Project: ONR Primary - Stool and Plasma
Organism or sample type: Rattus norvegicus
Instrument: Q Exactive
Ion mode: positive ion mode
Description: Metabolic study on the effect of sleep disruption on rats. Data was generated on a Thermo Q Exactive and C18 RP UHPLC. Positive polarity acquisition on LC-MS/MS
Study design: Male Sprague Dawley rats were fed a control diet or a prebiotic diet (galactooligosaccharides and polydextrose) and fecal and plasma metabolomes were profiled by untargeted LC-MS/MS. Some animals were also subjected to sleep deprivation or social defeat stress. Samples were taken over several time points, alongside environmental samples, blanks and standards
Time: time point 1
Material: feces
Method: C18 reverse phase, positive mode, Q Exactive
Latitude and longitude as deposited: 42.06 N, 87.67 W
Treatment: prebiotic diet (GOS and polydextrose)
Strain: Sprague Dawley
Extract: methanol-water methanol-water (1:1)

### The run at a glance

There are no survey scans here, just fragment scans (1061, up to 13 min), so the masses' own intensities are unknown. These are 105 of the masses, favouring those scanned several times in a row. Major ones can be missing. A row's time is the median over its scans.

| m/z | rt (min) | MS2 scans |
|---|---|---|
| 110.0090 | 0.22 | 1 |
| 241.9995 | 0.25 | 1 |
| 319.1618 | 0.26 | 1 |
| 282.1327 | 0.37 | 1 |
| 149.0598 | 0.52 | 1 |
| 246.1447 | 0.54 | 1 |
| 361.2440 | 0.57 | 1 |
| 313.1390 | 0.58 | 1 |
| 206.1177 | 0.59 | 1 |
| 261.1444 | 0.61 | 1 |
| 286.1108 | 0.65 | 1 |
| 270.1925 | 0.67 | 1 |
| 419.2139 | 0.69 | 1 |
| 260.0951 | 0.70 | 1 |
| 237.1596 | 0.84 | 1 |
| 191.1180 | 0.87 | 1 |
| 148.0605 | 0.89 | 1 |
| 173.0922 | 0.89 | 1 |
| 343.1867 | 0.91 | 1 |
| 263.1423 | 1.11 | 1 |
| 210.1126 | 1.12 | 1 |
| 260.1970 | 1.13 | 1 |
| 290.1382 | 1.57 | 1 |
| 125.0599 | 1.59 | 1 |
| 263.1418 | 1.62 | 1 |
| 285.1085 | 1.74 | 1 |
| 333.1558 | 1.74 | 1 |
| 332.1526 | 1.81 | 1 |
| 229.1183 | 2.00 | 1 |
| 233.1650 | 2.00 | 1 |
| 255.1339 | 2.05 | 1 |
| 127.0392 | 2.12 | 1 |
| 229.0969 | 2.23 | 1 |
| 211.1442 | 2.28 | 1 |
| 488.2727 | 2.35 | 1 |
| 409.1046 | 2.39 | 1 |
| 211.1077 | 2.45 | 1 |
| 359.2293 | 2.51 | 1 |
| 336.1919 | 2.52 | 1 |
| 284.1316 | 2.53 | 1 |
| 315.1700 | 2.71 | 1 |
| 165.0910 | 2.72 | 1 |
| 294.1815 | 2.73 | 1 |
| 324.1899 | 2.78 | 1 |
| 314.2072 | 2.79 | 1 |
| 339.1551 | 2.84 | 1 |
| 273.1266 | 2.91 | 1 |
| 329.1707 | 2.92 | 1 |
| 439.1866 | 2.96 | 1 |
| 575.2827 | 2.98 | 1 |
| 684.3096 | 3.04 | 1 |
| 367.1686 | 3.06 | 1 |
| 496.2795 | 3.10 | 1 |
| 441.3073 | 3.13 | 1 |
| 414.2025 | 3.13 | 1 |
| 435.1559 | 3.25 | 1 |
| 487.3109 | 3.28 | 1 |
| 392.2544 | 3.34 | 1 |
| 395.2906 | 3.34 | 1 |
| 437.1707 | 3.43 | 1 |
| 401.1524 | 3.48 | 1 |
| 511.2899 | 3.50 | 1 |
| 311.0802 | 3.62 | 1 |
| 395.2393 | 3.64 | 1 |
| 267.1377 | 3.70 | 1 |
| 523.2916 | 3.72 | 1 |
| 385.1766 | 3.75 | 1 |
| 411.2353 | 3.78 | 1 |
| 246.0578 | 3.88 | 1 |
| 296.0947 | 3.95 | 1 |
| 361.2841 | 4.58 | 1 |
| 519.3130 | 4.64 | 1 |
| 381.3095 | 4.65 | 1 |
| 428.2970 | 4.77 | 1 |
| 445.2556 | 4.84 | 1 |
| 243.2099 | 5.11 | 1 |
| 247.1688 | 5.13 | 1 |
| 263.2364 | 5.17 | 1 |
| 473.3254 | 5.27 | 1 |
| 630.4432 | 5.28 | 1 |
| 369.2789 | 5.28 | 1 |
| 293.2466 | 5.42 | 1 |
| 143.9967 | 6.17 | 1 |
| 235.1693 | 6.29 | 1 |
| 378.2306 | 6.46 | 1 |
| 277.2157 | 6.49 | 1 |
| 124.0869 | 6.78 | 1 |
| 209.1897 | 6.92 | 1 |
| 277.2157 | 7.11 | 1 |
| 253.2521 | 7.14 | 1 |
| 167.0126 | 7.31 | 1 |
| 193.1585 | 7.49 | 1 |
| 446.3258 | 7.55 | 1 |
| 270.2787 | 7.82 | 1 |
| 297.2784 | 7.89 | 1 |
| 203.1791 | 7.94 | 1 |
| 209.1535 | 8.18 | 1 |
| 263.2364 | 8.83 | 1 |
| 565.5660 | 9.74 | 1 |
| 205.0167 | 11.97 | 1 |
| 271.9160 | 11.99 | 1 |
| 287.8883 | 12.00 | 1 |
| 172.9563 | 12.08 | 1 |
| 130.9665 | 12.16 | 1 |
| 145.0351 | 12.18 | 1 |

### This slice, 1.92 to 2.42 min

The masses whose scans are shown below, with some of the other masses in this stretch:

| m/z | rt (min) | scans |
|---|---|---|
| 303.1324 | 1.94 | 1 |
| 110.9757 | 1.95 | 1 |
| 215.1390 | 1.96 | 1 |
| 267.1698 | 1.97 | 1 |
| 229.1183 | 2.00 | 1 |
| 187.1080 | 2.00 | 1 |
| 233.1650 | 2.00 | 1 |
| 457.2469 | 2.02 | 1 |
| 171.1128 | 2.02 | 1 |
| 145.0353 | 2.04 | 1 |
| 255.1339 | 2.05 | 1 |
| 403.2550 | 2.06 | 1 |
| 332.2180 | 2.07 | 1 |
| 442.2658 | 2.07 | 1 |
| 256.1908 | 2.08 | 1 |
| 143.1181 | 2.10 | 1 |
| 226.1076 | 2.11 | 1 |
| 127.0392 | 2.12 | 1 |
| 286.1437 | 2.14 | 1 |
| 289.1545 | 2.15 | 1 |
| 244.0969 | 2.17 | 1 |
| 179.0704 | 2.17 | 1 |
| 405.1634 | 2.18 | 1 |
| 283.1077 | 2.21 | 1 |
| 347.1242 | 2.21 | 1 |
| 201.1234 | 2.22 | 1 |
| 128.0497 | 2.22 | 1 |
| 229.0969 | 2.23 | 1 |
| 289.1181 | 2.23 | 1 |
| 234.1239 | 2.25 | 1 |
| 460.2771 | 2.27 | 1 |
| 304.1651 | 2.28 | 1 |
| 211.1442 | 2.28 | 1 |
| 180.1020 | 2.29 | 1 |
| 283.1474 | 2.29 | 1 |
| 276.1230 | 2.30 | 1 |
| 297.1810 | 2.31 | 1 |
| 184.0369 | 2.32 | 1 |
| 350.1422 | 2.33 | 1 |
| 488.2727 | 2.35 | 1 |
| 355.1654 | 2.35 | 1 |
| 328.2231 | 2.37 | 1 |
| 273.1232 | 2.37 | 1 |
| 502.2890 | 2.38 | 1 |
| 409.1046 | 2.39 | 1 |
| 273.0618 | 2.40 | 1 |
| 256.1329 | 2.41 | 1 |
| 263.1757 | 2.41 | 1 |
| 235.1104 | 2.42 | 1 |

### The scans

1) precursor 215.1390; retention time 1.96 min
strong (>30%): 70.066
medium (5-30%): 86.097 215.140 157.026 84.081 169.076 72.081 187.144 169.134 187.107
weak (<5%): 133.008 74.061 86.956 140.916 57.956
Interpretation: C10H19N2O3+; most likely C10H18N2O3 as [M+H]+. No structure assigned. Class: Carboxylic acids and derivatives.
Fragment ions: 70.066: C4H8N+; 72.081: C4H10N+; 74.061: C3H8NO+; 84.081: C5H10N+; 86.097: C5H12N+; 169.134: C9H17N2O+; 187.107: C8H15N2O3+; 187.144: C9H19N2O2+; 215.140: C10H19N2O3+ precursor
Candidates for C10H18N2O3 [M+H]+, with the chance of each: H-Pro-Val-OH, CC(C)C(NC(=O)C1CCCN1)C(=O)O: 0.24; not listed: 0.76

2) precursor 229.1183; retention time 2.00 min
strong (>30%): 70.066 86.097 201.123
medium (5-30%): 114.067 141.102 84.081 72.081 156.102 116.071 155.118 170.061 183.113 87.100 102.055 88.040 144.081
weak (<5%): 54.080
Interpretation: The ion is C10H17N2O4+. Class: Carboxylic acids and derivatives.
Fragment ions: 70.066: C4H8N+; 72.081: C4H10N+; 84.081: C5H10N+; 86.097: C5H12N+; 88.040: C3H6NO2+; 102.055: C4H8NO2+; 116.071: C5H10NO2+; 141.102: C7H13N2O+; 155.118: C8H15N2O+; 156.102: C8H14NO2+; 183.113: C9H15N2O2+; 201.123: C9H17N2O3+
Candidates, with the chance of each: CC(C)CC1NC(=O)C(CC(=O)O)NC1=O as [M+H]+: 0.10; Asp-Ile, CCC(C)C(NC(=O)C(N)CC(=O)O)C(=O)O as [M+H-H2O]+: 0.05; aspartylleucine, CC(C)CC(NC(=O)C(N)CC(=O)O)C(=O)O as [M+H-H2O]+: 0.04; not listed: 0.81

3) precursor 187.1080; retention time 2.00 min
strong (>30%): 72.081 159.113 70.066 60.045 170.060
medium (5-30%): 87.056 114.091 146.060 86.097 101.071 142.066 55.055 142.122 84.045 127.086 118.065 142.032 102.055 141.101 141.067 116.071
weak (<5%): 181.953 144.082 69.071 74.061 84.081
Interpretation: The ion is C8H15N2O3+.
Fragment ions: 55.055: C4H7+; 60.045: C2H6NO+; 69.071: C5H9+; 70.066: C4H8N+; 72.081: C4H10N+; 74.061: C3H8NO+; 84.045: C4H6NO+; 84.081: C5H10N+; 86.097: C5H12N+; 87.056: C3H7N2O+; 101.071: C4H9N2O+; 102.055: C4H8NO2+; 114.091: C6H12NO+; 116.071: C5H10NO2+; 127.086: C6H11N2O+; 159.113: C7H15N2O2+
Candidates for C8H14N2O3 [M+H]+, with the chance of each: 3-(hydroxymethyl)-6-propan-2-ylpiperazine-2,5-dione, CC(C)C1NC(=O)C(CO)NC1=O: 0.26; not listed: 0.74

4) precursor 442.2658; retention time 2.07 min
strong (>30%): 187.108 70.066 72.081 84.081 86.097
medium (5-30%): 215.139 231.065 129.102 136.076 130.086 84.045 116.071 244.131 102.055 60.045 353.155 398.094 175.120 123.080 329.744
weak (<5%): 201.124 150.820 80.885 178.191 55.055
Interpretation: C20H36N5O6+; most likely C20H35N5O6 as [M+H]+. No structure assigned.
Fragment ions: 55.055: C4H7+; 60.045: C2H6NO+; 70.066: C4H8N+; 72.081: C4H10N+; 84.045: C4H6NO+; 84.081: C5H10N+; 86.097: C5H12N+; 102.055: C4H8NO2+; 116.071: C5H10NO2+; 129.102: C6H13N2O+; 130.086: C6H12NO2+; 136.076: C8H10NO+; 175.120: C6H15N4O2+; 187.108: C8H15N2O3+; 201.124: C9H17N2O3+; 215.139: C10H19N2O3+; 231.065: C13H11O4+
Candidates for C20H35N5O6 [M+H]+, with the chance of each: CC(NC(=O)C1CCCN1C(=O)C(NC(=O)C(NC(=O)CN)C(C)C)C(C)C)C(=O)O (in silico): 0.07; CC(NC(=O)C1CCCN1C(=O)C(NC(=O)CNC(=O)C(N)C(C)C)C(C)C)C(=O)O (in silico): 0.04; not listed: 0.89

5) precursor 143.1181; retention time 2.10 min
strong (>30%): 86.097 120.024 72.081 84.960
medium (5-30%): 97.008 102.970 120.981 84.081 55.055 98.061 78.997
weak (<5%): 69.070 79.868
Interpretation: C7H15N2O+; most likely C7H14N2O as [M+H]+. No structure assigned. Some main peaks are unassigned, so the spectrum may be mixed.

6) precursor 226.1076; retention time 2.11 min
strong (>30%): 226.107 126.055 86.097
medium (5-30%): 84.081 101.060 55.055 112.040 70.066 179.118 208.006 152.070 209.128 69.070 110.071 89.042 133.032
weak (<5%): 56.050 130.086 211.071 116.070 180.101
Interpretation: C11H16NO4+; most likely C11H15NO4 as [M+H]+. No structure assigned.
Fragment ions: 55.055: C4H7+; 56.050: C3H6N+; 69.070: C5H9+; 70.066: C4H8N+; 84.081: C5H10N+; 86.097: C5H12N+; 101.060: C5H9O2+; 112.040: C5H6NO2+; 116.070: C5H10NO2+; 126.055: C6H8NO2+; 130.086: C6H12NO2+; 152.070: C8H10NO2+; 226.107: C11H16NO4+ precursor

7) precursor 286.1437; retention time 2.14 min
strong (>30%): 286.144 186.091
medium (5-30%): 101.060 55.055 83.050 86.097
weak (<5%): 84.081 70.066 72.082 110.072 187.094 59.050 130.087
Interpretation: The ion is C17H20NO3+.
Fragment ions: 55.055: C4H7+; 70.066: C4H8N+; 72.082: C4H10N+; 83.050: C5H7O+; 84.081: C5H10N+; 86.097: C5H12N+; 101.060: C5H9O2+; 186.091: C12H12NO+; 286.144: C17H20NO3+ precursor

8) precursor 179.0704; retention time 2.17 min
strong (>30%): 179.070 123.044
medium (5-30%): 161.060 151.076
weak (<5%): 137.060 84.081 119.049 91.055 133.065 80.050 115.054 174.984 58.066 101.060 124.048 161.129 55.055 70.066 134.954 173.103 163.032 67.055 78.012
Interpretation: C10H11O3+; most likely C10H10O3 as [M+H]+. No structure assigned.
Fragment ions: 91.055: C7H7+; 115.054: C9H7+; 119.049: C8H7O+; 123.044: C7H7O2+; 133.065: C9H9O+; 137.060: C8H9O2+; 151.076: C9H11O2+; 161.060: C10H9O2+; 179.070: C10H11O3+ precursor
Candidates for C10H10O3 [M+H]+, with the chance of each: 5,6-dihydroxy-2-methyl-2,3-dihydroinden-1-one, CC1Cc2cc(O)c(O)cc2C1=O: 0.17; 3-(3,4-dihydroxyphenyl)-2-methylprop-2-enal, CC(C=O)=Cc1ccc(O)c(O)c1: 0.04; 6,7-dihydroxy-3,4-dihydro-2H-naphthalen-1-one, O=C1CCCc2cc(O)c(O)cc21: 0.03; not listed: 0.76

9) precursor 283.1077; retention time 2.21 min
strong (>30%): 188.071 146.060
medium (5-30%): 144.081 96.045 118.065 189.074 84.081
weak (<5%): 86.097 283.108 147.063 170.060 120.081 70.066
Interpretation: The ion is C16H15N2O3+.
Fragment ions: 96.045: C5H6NO+; 118.065: C8H8N+; 144.081: C10H10N+; 146.060: C9H8NO+; 188.071: C11H10NO2+; 283.108: C16H15N2O3+ precursor
Candidates for C16H15N2O3 [M]+, with the chance of each: O=C(O)C(Cc1c[nH]c2ccccc12)[n+]1cccc(O)c1 (in silico): 0.23; not listed: 0.77

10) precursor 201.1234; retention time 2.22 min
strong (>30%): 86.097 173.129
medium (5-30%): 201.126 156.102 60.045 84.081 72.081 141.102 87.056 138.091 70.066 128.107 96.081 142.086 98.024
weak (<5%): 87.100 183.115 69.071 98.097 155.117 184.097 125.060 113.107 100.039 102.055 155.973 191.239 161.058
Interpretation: The ion is C9H17N2O3+. Class: Carboxylic acids and derivatives.
Fragment ions: 60.045: C2H6NO+; 69.071: C5H9+; 70.066: C4H8N+; 72.081: C4H10N+; 84.081: C5H10N+; 86.097: C5H12N+; 87.056: C3H7N2O+; 96.081: C6H10N+; 98.024: C4H4NO2+; 98.097: C6H12N+; 128.107: C7H14NO+; 138.091: C8H12NO+; 141.102: C7H13N2O+; 142.086: C7H12NO2+; 156.102: C8H14NO2+; 173.129: C8H17N2O2+; 201.126: C9H17N2O3+ precursor

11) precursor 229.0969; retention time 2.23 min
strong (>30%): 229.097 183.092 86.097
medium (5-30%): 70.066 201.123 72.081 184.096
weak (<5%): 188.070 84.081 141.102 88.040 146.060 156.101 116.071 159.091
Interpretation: Ion formula probably C13H13N2O2+.
Fragment ions: 70.066: C4H8N+; 183.092: C12H11N2+; 188.070: C11H10NO2+; 229.097: C13H13N2O2+ precursor
Candidates for C13H12N2O2 [M+H]+, with the chance of each: CC1=NC(C(=O)O)Cc2c1[nH]c1ccccc21: 0.32; not listed: 0.68

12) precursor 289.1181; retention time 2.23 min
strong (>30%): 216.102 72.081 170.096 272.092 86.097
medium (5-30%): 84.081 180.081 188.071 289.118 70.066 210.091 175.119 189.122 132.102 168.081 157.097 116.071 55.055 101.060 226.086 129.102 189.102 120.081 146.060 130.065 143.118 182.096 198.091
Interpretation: C15H17N2O4+; most likely C15H16N2O4 as [M+H]+. No structure assigned.
Fragment ions: 55.055: C4H7+; 70.066: C4H8N+; 72.081: C4H10N+; 84.081: C5H10N+; 86.097: C5H12N+; 101.060: C5H9O2+; 116.071: C5H10NO2+; 120.081: C8H10N+; 130.065: C9H8N+; 146.060: C9H8NO+; 157.097: C7H13N2O2+; 168.081: C12H10N+; 170.096: C12H12N+; 180.081: C13H10N+; 182.096: C13H12N+; 188.071: C11H10NO2+; 189.102: C11H13N2O+; 198.091: C13H12NO+; 210.091: C14H12NO+; 216.102: C13H14NO2+; 226.086: C14H12NO2+; 272.092: C15H14NO4+; 289.118: C15H17N2O4+ precursor
Candidates for C15H16N2O4 [M+H]+, with the chance of each: O=C(O)CCC1NC(C(=O)O)Cc2c1[nH]c1ccccc21: 0.27; not listed: 0.73

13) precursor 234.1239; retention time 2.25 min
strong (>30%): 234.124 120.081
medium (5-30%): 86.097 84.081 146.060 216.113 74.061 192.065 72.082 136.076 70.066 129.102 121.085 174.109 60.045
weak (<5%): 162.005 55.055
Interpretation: Ion formula probably C12H16N3O2+.
Fragment ions: 55.055: C4H7+; 60.045: C2H6NO+; 70.066: C4H8N+; 72.082: C4H10N+; 74.061: C3H8NO+; 84.081: C5H10N+; 86.097: C5H12N+; 120.081: C8H10N+; 129.102: C6H13N2O+; 136.076: C8H10NO+; 146.060: C9H8NO+; 216.113: C12H14N3O+; 234.124: C12H16N3O2+ precursor

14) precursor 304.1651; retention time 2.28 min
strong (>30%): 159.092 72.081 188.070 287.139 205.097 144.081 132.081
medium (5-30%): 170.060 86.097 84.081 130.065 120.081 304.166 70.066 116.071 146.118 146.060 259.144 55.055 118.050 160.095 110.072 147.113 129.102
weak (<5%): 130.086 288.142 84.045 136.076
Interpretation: Tentative: Val-trp (C16H21N3O3, [M+H]+), CC(C)C(N)C(=O)NC(Cc1c[nH]c2ccccc12)C(=O)O, or a close isomer. Compound class: Carboxylic acids and derivatives.
Fragment ions: 55.055: C4H7+; 70.066: C4H8N+; 72.081: C4H10N+; 84.045: C4H6NO+; 84.081: C5H10N+; 86.097: C5H12N+; 110.072: C5H8N3+; 116.071: C5H10NO2+; 120.081: C8H10N+; 129.102: C6H13N2O+; 130.065: C9H8N+; 130.086: C6H12NO2+; 132.081: C9H10N+; 136.076: C8H10NO+; 144.081: C10H10N+; 146.060: C9H8NO+; 147.113: C6H15N2O2+; 159.092: C10H11N2+; 170.060: C11H8NO+; 188.070: C11H10NO2+; 205.097: C11H13N2O2+; 287.139: C16H19N2O3+; 304.166: C16H22N3O3+ precursor

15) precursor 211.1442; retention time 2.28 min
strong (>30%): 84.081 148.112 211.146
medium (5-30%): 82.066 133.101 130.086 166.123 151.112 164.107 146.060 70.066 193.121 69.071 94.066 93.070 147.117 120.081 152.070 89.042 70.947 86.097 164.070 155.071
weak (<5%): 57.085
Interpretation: The ion is C11H19N2O2+. Class: Carboxylic acids and derivatives.
Fragment ions: 69.071: C5H9+; 70.066: C4H8N+; 82.066: C5H8N+; 84.081: C5H10N+; 86.097: C5H12N+; 93.070: C7H9+; 94.066: C6H8N+; 120.081: C8H10N+; 130.086: C6H12NO2+; 133.101: C10H13+; 148.112: C10H14N+; 151.112: C10H15O+; 152.070: C8H10NO2+; 164.107: C10H14NO+; 166.123: C10H16NO+; 211.146: C11H19N2O2+ precursor
Candidates for C11H18N2O2 [M+H]+, with the chance of each: NC(CCCCNC1=CC=CC1)C(=O)O (in silico): 0.11; NC(CCCCN1C=CC=CC1)C(=O)O (in silico): 0.06; not listed: 0.83

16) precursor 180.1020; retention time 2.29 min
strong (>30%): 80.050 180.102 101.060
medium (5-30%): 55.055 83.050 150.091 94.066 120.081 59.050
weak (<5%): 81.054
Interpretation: The ion is C10H14NO2+.
Fragment ions: 55.055: C4H7+; 59.050: C3H7O+; 80.050: C5H6N+; 83.050: C5H7O+; 94.066: C6H8N+; 101.060: C5H9O2+; 120.081: C8H10N+; 150.091: C9H12NO+; 180.102: C10H14NO2+ precursor

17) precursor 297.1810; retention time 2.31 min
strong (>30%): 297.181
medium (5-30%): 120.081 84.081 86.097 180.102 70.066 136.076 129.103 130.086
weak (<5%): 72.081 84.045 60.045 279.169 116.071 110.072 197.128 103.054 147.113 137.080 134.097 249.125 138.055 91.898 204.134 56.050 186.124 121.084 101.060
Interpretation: Ion formula probably C15H25N2O4+.
Fragment ions: 56.050: C3H6N+; 60.045: C2H6NO+; 70.066: C4H8N+; 72.081: C4H10N+; 84.045: C4H6NO+; 84.081: C5H10N+; 86.097: C5H12N+; 101.060: C5H9O2+; 103.054: C8H7+; 116.071: C5H10NO2+; 120.081: C8H10N+; 129.103: C6H13N2O+; 130.086: C6H12NO2+; 134.097: C9H12N+; 136.076: C8H10NO+; 138.055: C7H8NO2+; 147.113: C6H15N2O2+; 180.102: C10H14NO2+; 197.128: C10H17N2O2+; 249.125: C13H17N2O3+; 297.181: C15H25N2O4+ precursor

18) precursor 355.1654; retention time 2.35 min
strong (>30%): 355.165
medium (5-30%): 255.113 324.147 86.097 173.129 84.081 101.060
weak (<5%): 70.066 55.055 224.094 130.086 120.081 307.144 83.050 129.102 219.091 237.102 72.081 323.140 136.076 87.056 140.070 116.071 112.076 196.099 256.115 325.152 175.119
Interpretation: Ion formula probably C20H23N2O4+.
Fragment ions: 55.055: C4H7+; 70.066: C4H8N+; 72.081: C4H10N+; 83.050: C5H7O+; 84.081: C5H10N+; 86.097: C5H12N+; 87.056: C3H7N2O+; 101.060: C5H9O2+; 112.076: C6H10NO+; 116.071: C5H10NO2+; 120.081: C8H10N+; 129.102: C6H13N2O+; 130.086: C6H12NO2+; 136.076: C8H10NO+; 140.070: C7H10NO2+; 173.129: C8H17N2O2+; 219.091: C15H11N2+; 224.094: C14H12N2O+•; 237.102: C15H13N2O+; 255.113: C15H15N2O2+; 307.144: C19H19N2O2+; 323.140: C19H19N2O3+; 324.147: C19H20N2O3+•; 355.165: C20H23N2O4+ precursor

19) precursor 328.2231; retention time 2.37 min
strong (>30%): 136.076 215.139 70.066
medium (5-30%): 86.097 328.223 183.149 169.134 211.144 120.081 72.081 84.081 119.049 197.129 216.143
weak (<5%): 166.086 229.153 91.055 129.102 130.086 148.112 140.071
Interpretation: Tentatively Ile-Pro-Val, CCC(C)C(N)C(=O)N1CCCC1C(=O)NC(C(=O)O)C(C)C or a related isomer (C16H29N3O4, [M+H]+).
Fragment ions: 70.066: C4H8N+; 72.081: C4H10N+; 84.081: C5H10N+; 86.097: C5H12N+; 119.049: C8H7O+; 120.081: C8H10N+; 136.076: C8H10NO+; 166.086: C9H12NO2+; 169.134: C9H17N2O+; 183.149: C10H19N2O+; 197.129: C10H17N2O2+; 211.144: C11H19N2O2+; 215.139: C10H19N2O3+; 328.223: C16H30N3O4+ precursor

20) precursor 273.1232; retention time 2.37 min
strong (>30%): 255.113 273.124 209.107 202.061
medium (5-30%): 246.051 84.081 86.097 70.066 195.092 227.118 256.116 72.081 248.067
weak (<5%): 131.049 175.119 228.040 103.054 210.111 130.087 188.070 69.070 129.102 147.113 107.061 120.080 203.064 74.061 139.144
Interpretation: C15H17N2O3+; most likely C15H16N2O3 as [M+H]+. No structure assigned.
Fragment ions: 70.066: C4H8N+; 72.081: C4H10N+; 84.081: C5H10N+; 86.097: C5H12N+; 103.054: C8H7+; 131.049: C9H7O+; 195.092: C13H11N2+; 209.107: C14H13N2+; 227.118: C14H15N2O+; 255.113: C15H15N2O2+; 273.124: C15H17N2O3+ precursor

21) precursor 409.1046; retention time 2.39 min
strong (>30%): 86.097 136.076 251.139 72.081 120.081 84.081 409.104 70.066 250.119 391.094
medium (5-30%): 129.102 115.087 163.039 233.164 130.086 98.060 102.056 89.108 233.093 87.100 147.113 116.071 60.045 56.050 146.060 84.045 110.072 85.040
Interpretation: Ion C19H22FN2O3S2+; neutral C19H21FN2O3S2, RDBE 10; structure open.
Fragment ions: 56.050: C3H6N+; 60.045: C2H6NO+; 70.066: C4H8N+; 72.081: C4H10N+; 84.045: C4H6NO+; 84.081: C5H10N+; 85.040: C3H5N2O+; 86.097: C5H12N+; 89.108: C4H13N2+; 98.060: C5H8NO+; 102.056: C4H8NO2+; 115.087: C5H11N2O+; 116.071: C5H10NO2+; 120.081: C8H10N+; 129.102: C6H13N2O+; 130.086: C6H12NO2+; 136.076: C8H10NO+; 146.060: C9H8NO+; 147.113: C6H15N2O2+; 163.039: C9H7O3+; 233.093: C12H13N2O3+; 250.119: C15H19FS+•; 251.139: C13H19N2O3+; 391.094: C19H20FN2O2S2+; 409.104: C19H22FN2O3S2+ precursor

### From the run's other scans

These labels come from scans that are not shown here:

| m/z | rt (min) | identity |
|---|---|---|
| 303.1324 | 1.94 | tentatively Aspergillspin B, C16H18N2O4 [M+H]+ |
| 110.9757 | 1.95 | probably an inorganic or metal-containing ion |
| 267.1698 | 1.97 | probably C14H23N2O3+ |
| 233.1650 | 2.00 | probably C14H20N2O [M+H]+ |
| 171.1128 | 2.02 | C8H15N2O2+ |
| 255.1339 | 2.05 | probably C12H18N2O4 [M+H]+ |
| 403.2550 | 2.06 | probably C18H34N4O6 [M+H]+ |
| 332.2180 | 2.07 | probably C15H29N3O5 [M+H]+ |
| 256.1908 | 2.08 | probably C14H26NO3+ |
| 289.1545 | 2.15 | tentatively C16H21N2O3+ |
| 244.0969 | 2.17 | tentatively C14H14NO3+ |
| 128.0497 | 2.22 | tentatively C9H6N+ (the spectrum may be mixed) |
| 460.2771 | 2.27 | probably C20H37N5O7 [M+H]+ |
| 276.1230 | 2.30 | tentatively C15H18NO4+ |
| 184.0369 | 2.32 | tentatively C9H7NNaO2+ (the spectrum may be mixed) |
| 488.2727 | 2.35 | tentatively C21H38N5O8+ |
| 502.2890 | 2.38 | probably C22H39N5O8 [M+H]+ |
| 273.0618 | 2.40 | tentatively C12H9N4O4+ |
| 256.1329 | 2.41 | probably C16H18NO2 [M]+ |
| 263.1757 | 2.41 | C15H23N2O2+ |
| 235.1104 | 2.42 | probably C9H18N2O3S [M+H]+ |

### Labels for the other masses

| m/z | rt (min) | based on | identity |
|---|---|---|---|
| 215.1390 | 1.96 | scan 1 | probably C10H18N2O3 [M+H]+ |
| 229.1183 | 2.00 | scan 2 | C10H17N2O4+ |
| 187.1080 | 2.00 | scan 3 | C8H15N2O3+ |
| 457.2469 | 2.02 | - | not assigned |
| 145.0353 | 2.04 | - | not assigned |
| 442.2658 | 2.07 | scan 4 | probably C20H35N5O6 [M+H]+ |
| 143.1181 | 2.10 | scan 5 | probably C7H14N2O [M+H]+ (the spectrum may be mixed) |
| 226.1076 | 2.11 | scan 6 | probably C11H15NO4 [M+H]+ |
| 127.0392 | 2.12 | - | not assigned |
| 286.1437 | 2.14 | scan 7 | C17H20NO3+ |
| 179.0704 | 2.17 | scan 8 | probably C10H10O3 [M+H]+ |
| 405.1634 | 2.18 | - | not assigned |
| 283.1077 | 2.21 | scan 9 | C16H15N2O3+ |
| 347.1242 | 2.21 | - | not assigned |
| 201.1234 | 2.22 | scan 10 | C9H17N2O3+ |
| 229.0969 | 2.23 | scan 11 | tentatively C13H13N2O2+ |
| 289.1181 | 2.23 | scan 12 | probably C15H16N2O4 [M+H]+ |
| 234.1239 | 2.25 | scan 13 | tentatively C12H16N3O2+ |
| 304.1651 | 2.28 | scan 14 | tentatively Val-trp or an isomer, C16H21N3O3 [M+H]+ |
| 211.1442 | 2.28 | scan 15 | C11H19N2O2+ |
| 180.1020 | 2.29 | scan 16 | C10H14NO2+ |
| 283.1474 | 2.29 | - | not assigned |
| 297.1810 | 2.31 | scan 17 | tentatively C15H25N2O4+ |
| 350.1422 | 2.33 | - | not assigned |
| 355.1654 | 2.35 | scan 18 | tentatively C20H23N2O4+ |
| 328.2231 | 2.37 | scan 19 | tentatively Ile-Pro-Val or an isomer, C16H29N3O4 [M+H]+ |
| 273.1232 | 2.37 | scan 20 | probably C15H16N2O3 [M+H]+ |
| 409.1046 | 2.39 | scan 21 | C19H22FN2O3S2+ |